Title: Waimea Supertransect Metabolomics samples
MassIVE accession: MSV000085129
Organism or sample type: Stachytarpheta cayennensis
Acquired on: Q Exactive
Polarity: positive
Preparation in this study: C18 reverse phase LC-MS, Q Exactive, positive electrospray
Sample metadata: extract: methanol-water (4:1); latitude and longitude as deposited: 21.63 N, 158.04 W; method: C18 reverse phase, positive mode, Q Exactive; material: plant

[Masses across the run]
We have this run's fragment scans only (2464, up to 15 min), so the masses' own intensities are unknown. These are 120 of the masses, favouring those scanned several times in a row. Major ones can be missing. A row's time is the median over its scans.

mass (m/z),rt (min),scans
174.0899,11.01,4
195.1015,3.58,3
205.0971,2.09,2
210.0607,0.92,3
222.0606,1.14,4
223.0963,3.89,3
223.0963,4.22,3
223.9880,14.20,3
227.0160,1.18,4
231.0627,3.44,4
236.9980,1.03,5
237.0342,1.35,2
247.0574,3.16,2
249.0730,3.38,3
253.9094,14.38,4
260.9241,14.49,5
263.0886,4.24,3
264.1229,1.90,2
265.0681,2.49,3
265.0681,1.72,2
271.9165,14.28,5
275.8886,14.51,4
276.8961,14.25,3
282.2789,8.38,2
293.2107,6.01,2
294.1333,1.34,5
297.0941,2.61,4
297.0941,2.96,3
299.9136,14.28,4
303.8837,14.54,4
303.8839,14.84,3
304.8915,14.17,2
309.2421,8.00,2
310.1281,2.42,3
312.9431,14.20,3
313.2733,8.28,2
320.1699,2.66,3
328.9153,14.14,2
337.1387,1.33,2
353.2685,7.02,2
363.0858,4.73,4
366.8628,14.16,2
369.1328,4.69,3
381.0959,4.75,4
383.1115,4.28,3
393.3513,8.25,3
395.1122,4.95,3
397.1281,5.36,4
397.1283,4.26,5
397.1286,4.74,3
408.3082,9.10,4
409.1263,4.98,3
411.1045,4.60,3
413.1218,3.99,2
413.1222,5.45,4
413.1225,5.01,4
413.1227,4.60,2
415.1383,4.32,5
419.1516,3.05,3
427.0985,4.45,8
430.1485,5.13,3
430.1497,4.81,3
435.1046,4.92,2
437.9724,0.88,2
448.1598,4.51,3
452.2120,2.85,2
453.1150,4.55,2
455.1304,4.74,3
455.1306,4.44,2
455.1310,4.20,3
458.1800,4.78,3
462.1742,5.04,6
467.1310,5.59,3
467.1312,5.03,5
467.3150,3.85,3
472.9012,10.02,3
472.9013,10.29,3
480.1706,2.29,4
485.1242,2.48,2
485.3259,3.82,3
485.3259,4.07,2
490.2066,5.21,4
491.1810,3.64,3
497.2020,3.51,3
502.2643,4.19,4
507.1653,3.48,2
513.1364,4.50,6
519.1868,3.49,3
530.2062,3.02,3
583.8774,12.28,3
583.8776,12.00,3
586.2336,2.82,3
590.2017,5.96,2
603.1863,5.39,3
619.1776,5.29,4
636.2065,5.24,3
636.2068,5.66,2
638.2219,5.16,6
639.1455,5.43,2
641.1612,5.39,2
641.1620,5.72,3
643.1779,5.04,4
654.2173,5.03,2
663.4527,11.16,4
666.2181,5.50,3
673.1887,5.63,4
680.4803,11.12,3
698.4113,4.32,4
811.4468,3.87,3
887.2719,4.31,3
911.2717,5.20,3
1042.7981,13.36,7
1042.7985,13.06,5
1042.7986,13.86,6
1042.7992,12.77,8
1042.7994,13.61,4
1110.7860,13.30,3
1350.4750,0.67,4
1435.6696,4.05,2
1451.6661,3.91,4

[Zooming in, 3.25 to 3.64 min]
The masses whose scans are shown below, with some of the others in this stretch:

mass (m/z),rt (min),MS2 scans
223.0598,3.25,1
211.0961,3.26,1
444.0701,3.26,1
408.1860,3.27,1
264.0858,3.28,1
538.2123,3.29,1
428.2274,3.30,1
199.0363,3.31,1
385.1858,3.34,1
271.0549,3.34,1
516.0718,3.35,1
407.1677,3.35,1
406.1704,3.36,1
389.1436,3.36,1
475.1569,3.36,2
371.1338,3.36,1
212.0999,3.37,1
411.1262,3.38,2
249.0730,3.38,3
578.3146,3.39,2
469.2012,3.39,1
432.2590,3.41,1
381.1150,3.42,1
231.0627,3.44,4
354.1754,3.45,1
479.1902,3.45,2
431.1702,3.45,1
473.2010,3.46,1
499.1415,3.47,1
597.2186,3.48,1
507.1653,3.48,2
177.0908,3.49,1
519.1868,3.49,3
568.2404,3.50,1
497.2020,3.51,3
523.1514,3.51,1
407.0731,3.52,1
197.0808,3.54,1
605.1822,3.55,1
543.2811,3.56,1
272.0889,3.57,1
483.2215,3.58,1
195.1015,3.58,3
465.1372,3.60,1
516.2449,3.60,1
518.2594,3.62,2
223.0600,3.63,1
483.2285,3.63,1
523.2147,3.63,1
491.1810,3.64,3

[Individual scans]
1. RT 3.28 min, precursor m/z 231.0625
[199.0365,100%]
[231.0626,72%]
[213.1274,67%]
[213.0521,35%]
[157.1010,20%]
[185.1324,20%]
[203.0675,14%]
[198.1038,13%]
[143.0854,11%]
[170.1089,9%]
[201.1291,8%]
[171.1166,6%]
Likely formula C11H12O4 ([M+Na]+, ion C11H12NaO4+).
Peaks: 199.0365 = C10H8NaO3+ loss of CH4O; 203.0675 = C10H12NaO3+ loss of CO; 213.0521 = C11H10NaO3+ loss of H2O; 231.0626 = C11H12NaO4+ (precursor)

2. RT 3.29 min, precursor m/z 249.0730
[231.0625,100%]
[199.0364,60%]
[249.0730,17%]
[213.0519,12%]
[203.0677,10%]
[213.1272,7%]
Tentatively Genipin, COC(=O)C1=COC(O)C2C(CO)=CCC12 (C11H14O5, [M+Na]+). Likely class: Prenol lipids.
Peaks: 203.0677 = C10H12NaO3+ loss of CH2O2; 231.0625 = C11H12NaO4+ loss of H2O; 249.0730 = C11H14NaO5+ (precursor)
Candidates for C11H14O5 [M+Na]+, with the chance of each: Genipin, COC(=O)C1=COC(O)C2C(CO)=CCC12, p=58%; COC(=O)C1=C2CCC(C)=C2C(O)OC1O, p=7%; other, p=35%

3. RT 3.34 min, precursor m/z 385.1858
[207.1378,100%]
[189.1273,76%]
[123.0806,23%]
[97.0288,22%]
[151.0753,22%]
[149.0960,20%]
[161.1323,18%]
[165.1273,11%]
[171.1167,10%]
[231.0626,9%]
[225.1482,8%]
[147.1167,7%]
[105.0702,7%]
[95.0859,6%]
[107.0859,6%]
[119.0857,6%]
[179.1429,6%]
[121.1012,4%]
Likely formula C19H28O8 ([M+H]+, ion C19H29O8+).
Peaks: 95.0859 = C7H11+; 97.0288 = C5H5O2+; 105.0702 = C8H9+; 107.0859 = C8H11+; 119.0857 = C9H11+; 121.1012 = C9H13+; 123.0806 = C8H11O+; 147.1167 = C11H15+; 149.0960 = C10H13O+; 151.0753 = C9H11O2+; 161.1323 = C12H17+; 165.1273 = C11H17O+; 171.1167 = C13H15+; 179.1429 = C12H19O+; 189.1273 = C13H17O+ loss of C6H12O7; 207.1378 = C13H19O2+ loss of C6H10O6; 225.1482 = C13H21O3+ loss of C6H8O5

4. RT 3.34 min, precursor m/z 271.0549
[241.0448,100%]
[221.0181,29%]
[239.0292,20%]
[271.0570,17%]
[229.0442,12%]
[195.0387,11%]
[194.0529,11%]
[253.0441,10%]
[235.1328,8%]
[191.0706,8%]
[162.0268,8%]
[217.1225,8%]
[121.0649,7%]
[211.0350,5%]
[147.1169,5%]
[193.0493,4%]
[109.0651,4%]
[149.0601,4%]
Appears at about the same time as scan 2, and the two masses fit one molecule, C11H14O5, as [M+Na]+ there and [M+2Na-H]+ here. Without that clue: Mass differences fit H2O to 253.0441, CH2O to 241.0448, CH4O to 239.0292, C2H2O to 229.0442. Ranked ion formulas (unconfirmed): C13H16ClO2S+ 0.19. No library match.

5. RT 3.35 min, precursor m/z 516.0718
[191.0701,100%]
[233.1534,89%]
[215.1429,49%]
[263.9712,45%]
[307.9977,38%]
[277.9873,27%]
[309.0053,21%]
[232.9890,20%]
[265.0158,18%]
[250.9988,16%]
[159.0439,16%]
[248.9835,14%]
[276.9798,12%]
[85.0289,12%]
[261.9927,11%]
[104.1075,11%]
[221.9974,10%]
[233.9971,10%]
Formula only (level 4): ion C15H22ClF3NO13+; adduct uncertain.
Peaks: 85.0289 = C4H5O2+; 104.1075 = C5H14NO+; 159.0439 = C10H7O2+; 191.0701 = C11H11O3+; 265.0158 = C9H7F2O7+; 307.9977 = C7H9ClF2NO8+

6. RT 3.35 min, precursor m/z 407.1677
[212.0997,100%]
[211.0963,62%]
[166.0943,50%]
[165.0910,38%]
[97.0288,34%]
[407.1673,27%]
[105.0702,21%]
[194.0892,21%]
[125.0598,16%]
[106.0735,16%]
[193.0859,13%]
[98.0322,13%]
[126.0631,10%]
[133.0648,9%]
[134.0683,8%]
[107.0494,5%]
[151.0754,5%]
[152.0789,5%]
Comes out with scan 3, and together they fit one molecule, C19H28O8, as [M+H]+ there and [M+Na]+ here. That would make the ion C19H28NaO8+.

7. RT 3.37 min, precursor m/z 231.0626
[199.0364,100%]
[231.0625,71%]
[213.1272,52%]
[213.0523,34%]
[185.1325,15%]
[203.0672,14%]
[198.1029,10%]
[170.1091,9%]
Likely formula C11H12O4 ([M+Na]+, ion C11H12NaO4+). A better scan would help confirm this.
Peaks: 199.0364 = C10H8NaO3+ loss of CH4O; 203.0672 = C10H12NaO3+ loss of CO; 213.0523 = C11H10NaO3+ loss of H2O; 231.0625 = C11H12NaO4+ (precursor)

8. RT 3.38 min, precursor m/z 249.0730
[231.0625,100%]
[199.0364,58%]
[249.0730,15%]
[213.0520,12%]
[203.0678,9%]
Tentatively Genipin, COC(=O)C1=COC(O)C2C(CO)=CCC12 (C11H14O5, [M+Na]+). Likely class: Prenol lipids.
Peaks: 203.0678 = C10H12NaO3+ loss of CH2O2; 231.0625 = C11H12NaO4+ loss of H2O; 249.0730 = C11H14NaO5+ (precursor)
Candidates for C11H14O5 [M+Na]+, with the chance of each: Genipin, COC(=O)C1=COC(O)C2C(CO)=CCC12, p=58%; COC(=O)C1=C2CCC(C)=C2C(O)OC1O, p=7%; other, p=35%

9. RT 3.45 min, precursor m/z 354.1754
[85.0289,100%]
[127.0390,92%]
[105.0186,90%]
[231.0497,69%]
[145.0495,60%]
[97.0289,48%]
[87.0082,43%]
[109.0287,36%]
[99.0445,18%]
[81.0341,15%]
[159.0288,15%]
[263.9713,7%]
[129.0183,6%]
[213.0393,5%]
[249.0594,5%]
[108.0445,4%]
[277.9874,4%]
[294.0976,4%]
Likely formula C14H24O9 ([M+NH4]+, ion C14H28NO9+). Likely class: Fatty Acyls.
Peaks: 81.0341 = C5H5O+; 85.0289 = C4H5O2+; 87.0082 = C3H3O3+; 97.0289 = C5H5O2+; 99.0445 = C5H7O2+; 105.0186 = C3H5O4+; 109.0287 = C6H5O2+; 127.0390 = C6H7O3+; 129.0183 = C5H5O4+; 145.0495 = C6H9O4+; 159.0288 = C6H7O5+
Candidates for C14H24O9 [M+NH4]+, with the chance of each: CC(C)CCOC1OC(COC(=O)CC(=O)O)C(O)C(O)C1O (in silico), p=7%; CCCCCOC1OC(COC(=O)CC(=O)O)C(O)C(O)C1O (in silico), p=5%; other, p=88%

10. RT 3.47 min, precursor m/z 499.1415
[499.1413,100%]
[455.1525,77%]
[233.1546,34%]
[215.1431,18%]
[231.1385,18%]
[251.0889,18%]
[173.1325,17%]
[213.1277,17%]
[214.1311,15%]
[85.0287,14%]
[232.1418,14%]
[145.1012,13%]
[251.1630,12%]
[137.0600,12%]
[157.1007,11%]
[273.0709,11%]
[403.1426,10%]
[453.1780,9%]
Likely formula C20H28O13 ([M+Na]+, ion C20H28NaO13+).
Peaks: 85.0287 = C4H5O2+; 137.0600 = C8H9O2+; 145.1012 = C11H13+; 157.1007 = C12H13+; 173.1325 = C13H17+; 213.1277 = C15H17O+; 215.1431 = C15H19O+; 231.1385 = C15H19O2+; 233.1546 = C15H21O2+; 251.0889 = C11H16NaO5+; 251.1630 = C13H24NaO3+; 455.1525 = C19H28NaO11+ loss of CO2; 499.1413 = C20H28NaO13+ (precursor)

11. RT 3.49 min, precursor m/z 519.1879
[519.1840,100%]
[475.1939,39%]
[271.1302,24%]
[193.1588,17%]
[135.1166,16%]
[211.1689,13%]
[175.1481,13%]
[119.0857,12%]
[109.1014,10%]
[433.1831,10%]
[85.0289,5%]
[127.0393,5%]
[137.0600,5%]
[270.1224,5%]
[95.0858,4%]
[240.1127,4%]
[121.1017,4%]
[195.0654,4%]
Small ions: 137.0600 C8H9O2+, 135.1166 C10H15+, 127.0393 C6H7O3+, 121.1017 C9H13+, 119.0857 C9H11+, 109.1014 C8H13+, 95.0858 C7H11+, 85.0289 C4H5O2+. Formula: undetermined. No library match.

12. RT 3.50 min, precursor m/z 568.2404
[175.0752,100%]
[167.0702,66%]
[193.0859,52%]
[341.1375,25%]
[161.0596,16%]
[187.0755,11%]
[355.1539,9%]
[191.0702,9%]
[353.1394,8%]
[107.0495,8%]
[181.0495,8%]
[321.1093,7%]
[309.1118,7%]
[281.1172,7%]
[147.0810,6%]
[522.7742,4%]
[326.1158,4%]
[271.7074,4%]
Tentatively COc1cc(C2Oc3c(OC)cc(C=CCO)cc3C2COC2OC(CO)C(O)C(O)C2O)cc(OC)c1O or a related isomer (C27H34O12, [M+NH4]+). Likely class: 2-arylbenzofuran flavonoids.
Peaks: 107.0495 = C7H7O+; 147.0810 = C10H11O+; 161.0596 = C10H9O2+; 167.0702 = C9H11O3+; 175.0752 = C11H11O2+; 181.0495 = C9H9O4+; 187.0755 = C12H11O2+; 191.0702 = C11H11O3+; 193.0859 = C11H13O3+; 281.1172 = C18H17O3+; 309.1118 = C19H17O4+; 355.1539 = C21H23O5+

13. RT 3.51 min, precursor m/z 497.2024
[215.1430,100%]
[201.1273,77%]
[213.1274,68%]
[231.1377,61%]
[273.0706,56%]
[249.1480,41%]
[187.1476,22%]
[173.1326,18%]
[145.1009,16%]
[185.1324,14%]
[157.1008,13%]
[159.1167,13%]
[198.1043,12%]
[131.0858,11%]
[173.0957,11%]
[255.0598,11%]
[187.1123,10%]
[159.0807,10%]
Likely formula C24H32O11 ([M+H]+, ion C24H33O11+).
Peaks: 131.0858 = C10H11+; 145.1009 = C11H13+; 157.1008 = C12H13+; 159.0807 = C11H11O+; 159.1167 = C12H15+; 173.0957 = C12H13O+; 173.1326 = C13H17+; 185.1324 = C14H17+; 187.1123 = C13H15O+; 187.1476 = C14H19+; 198.1043 = C14H14O+•; 201.1273 = C14H17O+; 213.1274 = C15H17O+; 215.1430 = C15H19O+; 231.1377 = C15H19O2+; 249.1480 = C15H21O3+

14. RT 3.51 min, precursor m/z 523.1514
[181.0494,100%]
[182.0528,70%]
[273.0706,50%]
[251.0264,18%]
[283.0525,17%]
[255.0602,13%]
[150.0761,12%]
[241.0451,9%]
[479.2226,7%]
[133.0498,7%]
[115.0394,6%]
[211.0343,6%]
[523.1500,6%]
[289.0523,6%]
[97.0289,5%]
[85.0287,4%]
Small ions: 150.0761 C5H12NO4+, 133.0498 C5H9O4+, 115.0394 C5H7O3+. Formula: undetermined. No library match.

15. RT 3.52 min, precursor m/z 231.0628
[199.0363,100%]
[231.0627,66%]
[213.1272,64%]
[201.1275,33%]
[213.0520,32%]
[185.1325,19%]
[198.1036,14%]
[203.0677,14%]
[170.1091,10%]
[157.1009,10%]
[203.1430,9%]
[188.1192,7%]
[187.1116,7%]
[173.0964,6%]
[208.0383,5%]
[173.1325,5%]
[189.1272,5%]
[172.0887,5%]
Likely formula C11H12O4 ([M+Na]+, ion C11H12NaO4+).
Peaks: 199.0363 = C10H8NaO3+ loss of CH4O; 203.0677 = C10H12NaO3+ loss of CO; 213.0520 = C11H10NaO3+ loss of H2O; 231.0627 = C11H12NaO4+ (precursor)

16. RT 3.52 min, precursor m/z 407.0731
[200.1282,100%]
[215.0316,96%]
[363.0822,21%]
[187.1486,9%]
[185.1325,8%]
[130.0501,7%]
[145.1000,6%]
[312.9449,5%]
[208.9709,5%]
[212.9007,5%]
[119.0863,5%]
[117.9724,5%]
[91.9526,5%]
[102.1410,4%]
Best ion formula, uncertain: C20H16NaO8+. A better scan would help confirm this.

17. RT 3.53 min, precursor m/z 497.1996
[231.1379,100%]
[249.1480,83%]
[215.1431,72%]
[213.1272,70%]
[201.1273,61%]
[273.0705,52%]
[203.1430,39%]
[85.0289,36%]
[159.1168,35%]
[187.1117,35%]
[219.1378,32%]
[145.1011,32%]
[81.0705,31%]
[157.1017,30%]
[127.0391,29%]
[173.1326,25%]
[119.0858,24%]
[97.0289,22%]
Likely formula C24H32O11 ([M+H]+, ion C24H33O11+).
Peaks: 81.0705 = C6H9+; 85.0289 = C4H5O2+; 97.0289 = C5H5O2+; 119.0858 = C9H11+; 127.0391 = C6H7O3+; 145.1011 = C11H13+; 157.1017 = C12H13+; 159.1168 = C12H15+; 173.1326 = C13H17+; 187.1117 = C13H15O+; 201.1273 = C14H17O+; 203.1430 = C14H19O+; 213.1272 = C15H17O+; 215.1431 = C15H19O+; 219.1378 = C14H19O2+; 231.1379 = C15H19O2+; 249.1480 = C15H21O3+

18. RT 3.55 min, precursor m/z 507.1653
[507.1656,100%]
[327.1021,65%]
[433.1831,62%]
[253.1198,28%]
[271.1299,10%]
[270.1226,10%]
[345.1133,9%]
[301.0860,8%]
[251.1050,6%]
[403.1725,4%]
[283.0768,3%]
Mass differences fit C6H10O5 to 345.1133, C6H12O6 to 327.1021. Formula: undetermined. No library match.

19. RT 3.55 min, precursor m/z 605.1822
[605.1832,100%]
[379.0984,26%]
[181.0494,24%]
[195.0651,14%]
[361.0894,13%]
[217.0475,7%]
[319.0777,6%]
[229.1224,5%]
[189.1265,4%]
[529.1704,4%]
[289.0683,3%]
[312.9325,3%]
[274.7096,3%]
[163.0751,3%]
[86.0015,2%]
Likely formula C27H34O14 ([M+Na]+, ion C27H34NaO14+).
Peaks: 163.0751 = C10H11O2+; 181.0494 = C9H9O4+; 195.0651 = C10H11O4+; 217.0475 = C10H10NaO4+; 229.1224 = C15H17O2+; 289.0683 = C13H14NaO6+; 361.0894 = C16H18NaO8+; 605.1832 = C27H34NaO14+ (precursor)

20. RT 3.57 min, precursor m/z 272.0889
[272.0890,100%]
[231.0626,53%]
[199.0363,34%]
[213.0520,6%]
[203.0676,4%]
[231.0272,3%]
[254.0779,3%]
Best ion formula, uncertain: C13H15NNaO4+. This ion alone may not settle the call.
Peaks: 199.0363 = C10H8NaO3+ loss of C3H7NO; 203.0676 = C10H12NaO3+ loss of C3H3NO; 213.0520 = C11H10NaO3+ loss of C2H5NO; 231.0626 = C11H12NaO4+ loss of C2H3N; 272.0890 = C13H15NNaO4+ (precursor)

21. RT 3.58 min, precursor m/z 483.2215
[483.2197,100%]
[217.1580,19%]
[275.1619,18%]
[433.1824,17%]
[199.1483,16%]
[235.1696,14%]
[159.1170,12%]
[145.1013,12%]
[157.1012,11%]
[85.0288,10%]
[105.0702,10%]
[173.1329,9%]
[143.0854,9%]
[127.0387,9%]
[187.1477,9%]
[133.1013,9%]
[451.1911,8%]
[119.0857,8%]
Mass differences fit C12H20O10 to 159.1170. Small ions: 173.1329 C13H17+, 159.1170 C12H15+, 157.1012 C12H13+, 145.1013 C11H13+, 143.0854 C11H11+, 133.1013 C10H13+, 127.0387 C6H7O3+, 119.0857 C9H11+, 105.0702 C8H9+, 85.0288 C4H5O2+. Formula: undetermined. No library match.

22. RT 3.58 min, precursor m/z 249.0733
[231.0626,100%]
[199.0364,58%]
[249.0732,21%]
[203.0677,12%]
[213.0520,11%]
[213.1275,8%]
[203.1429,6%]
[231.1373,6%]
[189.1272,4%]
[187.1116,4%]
Tentatively Genipin, COC(=O)C1=COC(O)C2C(CO)=CCC12 (C11H14O5, [M+Na]+). Likely class: Prenol lipids.
Peaks: 203.0677 = C10H12NaO3+ loss of CH2O2; 231.0626 = C11H12NaO4+ loss of H2O; 249.0732 = C11H14NaO5+ (precursor)
Candidates for C11H14O5 [M+Na]+, with the chance of each: Genipin, COC(=O)C1=COC(O)C2C(CO)=CCC12, p=57%; COC(=O)C1=C2CCC(C)=C2C(O)OC1O, p=7%; other, p=36%

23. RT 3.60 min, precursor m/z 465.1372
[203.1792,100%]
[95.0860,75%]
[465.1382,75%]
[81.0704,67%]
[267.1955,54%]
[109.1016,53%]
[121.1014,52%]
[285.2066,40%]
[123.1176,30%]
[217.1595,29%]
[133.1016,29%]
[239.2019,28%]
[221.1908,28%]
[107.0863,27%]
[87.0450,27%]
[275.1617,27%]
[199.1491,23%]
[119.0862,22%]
Small ions: 133.1016 C10H13+, 121.1014 C9H13+, 119.0862 C9H11+, 109.1016 C8H13+, 95.0860 C7H11+, 81.0704 C6H9+. Formula: undetermined. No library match.

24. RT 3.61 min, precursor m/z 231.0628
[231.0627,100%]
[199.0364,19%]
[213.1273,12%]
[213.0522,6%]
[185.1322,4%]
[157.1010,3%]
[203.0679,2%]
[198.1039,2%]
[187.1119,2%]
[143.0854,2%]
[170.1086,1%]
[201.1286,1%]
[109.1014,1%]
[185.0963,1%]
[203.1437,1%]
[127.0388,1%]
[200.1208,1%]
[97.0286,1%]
Likely formula C11H12O4 ([M+Na]+, ion C11H12NaO4+).
Peaks: 97.0286 = C5H5O2+ loss of C6H7NaO2; 127.0388 = C6H7O3+ loss of C5H5NaO; 199.0364 = C10H8NaO3+ loss of CH4O; 203.0679 = C10H12NaO3+ loss of CO; 213.0522 = C11H10NaO3+ loss of H2O; 231.0627 = C11H12NaO4+ (precursor)

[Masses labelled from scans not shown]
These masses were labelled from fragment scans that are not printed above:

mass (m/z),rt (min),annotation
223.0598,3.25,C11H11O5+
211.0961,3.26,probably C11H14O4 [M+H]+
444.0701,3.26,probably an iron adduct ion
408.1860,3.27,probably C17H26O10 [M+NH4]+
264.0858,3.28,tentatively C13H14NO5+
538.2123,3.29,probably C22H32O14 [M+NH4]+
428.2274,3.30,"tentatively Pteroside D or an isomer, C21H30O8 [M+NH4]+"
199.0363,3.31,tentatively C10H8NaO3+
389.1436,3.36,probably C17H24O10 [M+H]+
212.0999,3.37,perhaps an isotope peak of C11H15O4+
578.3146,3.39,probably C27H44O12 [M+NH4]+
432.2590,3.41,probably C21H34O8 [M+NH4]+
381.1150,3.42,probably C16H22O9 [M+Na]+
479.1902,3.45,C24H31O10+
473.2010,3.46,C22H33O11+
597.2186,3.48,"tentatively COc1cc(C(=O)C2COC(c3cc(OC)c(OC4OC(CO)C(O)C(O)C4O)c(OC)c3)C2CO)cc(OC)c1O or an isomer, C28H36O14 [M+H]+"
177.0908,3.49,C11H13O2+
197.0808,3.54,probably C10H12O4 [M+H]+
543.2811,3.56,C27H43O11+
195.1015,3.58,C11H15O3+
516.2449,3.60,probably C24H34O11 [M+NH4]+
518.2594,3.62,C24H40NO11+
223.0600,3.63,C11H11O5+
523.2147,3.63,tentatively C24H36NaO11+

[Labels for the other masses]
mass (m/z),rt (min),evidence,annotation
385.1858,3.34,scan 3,probably C19H28O8 [M+H]+
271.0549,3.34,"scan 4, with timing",probably [M+2Na-H]+ of the molecule that gives 249.0730 (tentatively Genipin)
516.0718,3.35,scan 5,C15H22ClF3NO13+
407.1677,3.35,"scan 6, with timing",probably [M+Na]+ of the molecule that gives 385.1858 (C19H28O8)
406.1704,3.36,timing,probably [M+NH4]+ of the molecule that gives 389.1436 (C17H24O10)
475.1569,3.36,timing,probably [2M+Na]+ of the molecule that gives 249.0730 (tentatively Genipin)
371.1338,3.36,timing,probably [M+H-H2O]+ of the molecule that gives 389.1436 (C17H24O10)
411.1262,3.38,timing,probably [M+Na]+ of the molecule that gives 389.1436 (C17H24O10)
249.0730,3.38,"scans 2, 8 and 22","tentatively Genipin, C11H14O5 [M+Na]+"
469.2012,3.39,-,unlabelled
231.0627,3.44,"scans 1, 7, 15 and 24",probably C11H12O4 [M+Na]+
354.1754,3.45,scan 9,probably C14H24O9 [M+NH4]+
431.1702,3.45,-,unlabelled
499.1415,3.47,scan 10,probably C20H28O13 [M+Na]+
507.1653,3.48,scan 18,unlabelled
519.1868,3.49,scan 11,unlabelled
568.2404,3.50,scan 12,"tentatively COc1cc(C2Oc3c(OC)cc(C=CCO)cc3C2COC2OC(CO)C(O)C(O)C2O)cc(OC)c1O or an isomer, C27H34O12 [M+NH4]+"
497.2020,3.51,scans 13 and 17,probably C24H32O11 [M+H]+
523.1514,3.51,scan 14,unlabelled
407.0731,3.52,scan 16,tentatively C20H16NaO8+
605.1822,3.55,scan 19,probably C27H34O14 [M+Na]+
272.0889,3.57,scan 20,tentatively C13H15NNaO4+
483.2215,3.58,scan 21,unlabelled
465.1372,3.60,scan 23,unlabelled
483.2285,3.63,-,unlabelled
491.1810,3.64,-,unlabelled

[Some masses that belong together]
- At 3.34 min, 2 masses probably come from one molecule, C19H28O8: 385.1858 [M+H]+ and 407.1677 [M+Na]+.
- At 3.36 min, 4 masses probably come from one molecule, C17H24O10: 389.1436 [M+H]+, 411.1262 [M+Na]+, 406.1704 [M+NH4]+ and 371.1338 [M+H-H2O]+.
- At 3.38 min, 3 masses probably come from one molecule, tentatively Genipin (C11H14O5): 249.0730 [M+Na]+, 271.0549 [M+2Na-H]+ and 475.1569 [2M+Na]+.